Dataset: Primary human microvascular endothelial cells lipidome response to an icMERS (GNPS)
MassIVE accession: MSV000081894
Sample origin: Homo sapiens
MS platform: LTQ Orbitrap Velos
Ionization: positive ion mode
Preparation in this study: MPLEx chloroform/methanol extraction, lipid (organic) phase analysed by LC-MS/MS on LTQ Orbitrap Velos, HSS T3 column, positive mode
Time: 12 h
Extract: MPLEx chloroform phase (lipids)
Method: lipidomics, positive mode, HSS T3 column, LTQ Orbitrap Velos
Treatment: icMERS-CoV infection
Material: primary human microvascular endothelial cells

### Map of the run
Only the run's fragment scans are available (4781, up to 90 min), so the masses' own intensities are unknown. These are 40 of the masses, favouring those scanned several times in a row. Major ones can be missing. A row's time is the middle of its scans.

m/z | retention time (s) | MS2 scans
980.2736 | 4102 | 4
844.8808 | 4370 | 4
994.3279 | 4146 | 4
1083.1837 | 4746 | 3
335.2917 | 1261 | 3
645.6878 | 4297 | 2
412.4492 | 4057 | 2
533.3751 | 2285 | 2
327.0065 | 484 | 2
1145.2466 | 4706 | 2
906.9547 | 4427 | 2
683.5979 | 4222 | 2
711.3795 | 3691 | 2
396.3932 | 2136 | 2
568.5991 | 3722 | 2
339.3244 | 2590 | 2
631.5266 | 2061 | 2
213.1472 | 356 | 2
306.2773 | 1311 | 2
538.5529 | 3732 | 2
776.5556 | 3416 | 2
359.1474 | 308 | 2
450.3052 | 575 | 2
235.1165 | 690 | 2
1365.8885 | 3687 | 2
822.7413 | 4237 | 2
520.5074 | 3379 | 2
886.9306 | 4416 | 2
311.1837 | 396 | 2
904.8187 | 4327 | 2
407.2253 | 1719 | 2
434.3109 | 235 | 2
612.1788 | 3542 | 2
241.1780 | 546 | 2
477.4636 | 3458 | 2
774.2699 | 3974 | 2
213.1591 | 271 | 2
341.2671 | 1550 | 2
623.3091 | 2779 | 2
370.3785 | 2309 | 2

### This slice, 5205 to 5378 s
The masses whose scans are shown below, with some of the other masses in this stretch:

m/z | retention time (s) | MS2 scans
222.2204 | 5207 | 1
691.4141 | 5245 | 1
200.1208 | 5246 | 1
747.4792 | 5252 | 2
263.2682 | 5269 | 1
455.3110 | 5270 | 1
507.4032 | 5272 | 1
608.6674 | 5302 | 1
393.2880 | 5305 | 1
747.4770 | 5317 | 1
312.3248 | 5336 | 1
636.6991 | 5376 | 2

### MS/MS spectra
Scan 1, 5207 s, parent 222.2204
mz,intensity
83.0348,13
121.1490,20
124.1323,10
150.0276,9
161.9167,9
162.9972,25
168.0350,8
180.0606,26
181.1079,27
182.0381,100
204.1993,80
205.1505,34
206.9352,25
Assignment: Tentative composition C15H28N+. This scan alone may not settle the call. Some main peaks are unassigned, so the spectrum may be mixed.

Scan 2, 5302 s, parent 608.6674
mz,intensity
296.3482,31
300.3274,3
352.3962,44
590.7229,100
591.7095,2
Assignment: Tentative composition C41H86NO+. Some main peaks are unassigned, so the spectrum may be mixed.

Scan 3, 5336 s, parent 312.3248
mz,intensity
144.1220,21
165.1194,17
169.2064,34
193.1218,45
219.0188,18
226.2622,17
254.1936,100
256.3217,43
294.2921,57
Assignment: Tentative composition C20H42NO+. Some main peaks are unassigned, so the spectrum may be mixed.

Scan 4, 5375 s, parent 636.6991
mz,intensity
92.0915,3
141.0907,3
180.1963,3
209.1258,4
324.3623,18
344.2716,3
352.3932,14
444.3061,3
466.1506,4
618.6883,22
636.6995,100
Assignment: Composition C43H90NO+; not identified further. Estimated probability 0.93.
Peak assignments:
636.6995 C43H90NO+ (precursor)
618.6883 C43H88N+ (H2O lost)
352.3932 C24H50N+
324.3623 C22H46N+

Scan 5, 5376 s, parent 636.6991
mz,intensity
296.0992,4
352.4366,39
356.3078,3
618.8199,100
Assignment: Tentative composition C43H90NO+. Some main peaks are unassigned, so the spectrum may be mixed.

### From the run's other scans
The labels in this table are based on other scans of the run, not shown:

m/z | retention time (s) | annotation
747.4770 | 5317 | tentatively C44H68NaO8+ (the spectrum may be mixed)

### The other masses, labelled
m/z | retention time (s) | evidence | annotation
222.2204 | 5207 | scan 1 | tentatively C15H28N+ (the spectrum may be mixed)
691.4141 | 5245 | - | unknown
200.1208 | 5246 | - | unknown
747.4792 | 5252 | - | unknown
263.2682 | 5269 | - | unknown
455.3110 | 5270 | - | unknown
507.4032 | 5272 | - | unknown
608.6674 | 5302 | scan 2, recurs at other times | tentatively C41H86NO+ (the spectrum may be mixed) (perhaps background, or a peak's tail)
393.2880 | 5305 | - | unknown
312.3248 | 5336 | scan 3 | tentatively C20H42NO+ (the spectrum may be mixed)
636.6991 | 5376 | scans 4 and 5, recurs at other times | C43H90NO+ (perhaps background, or a peak's tail)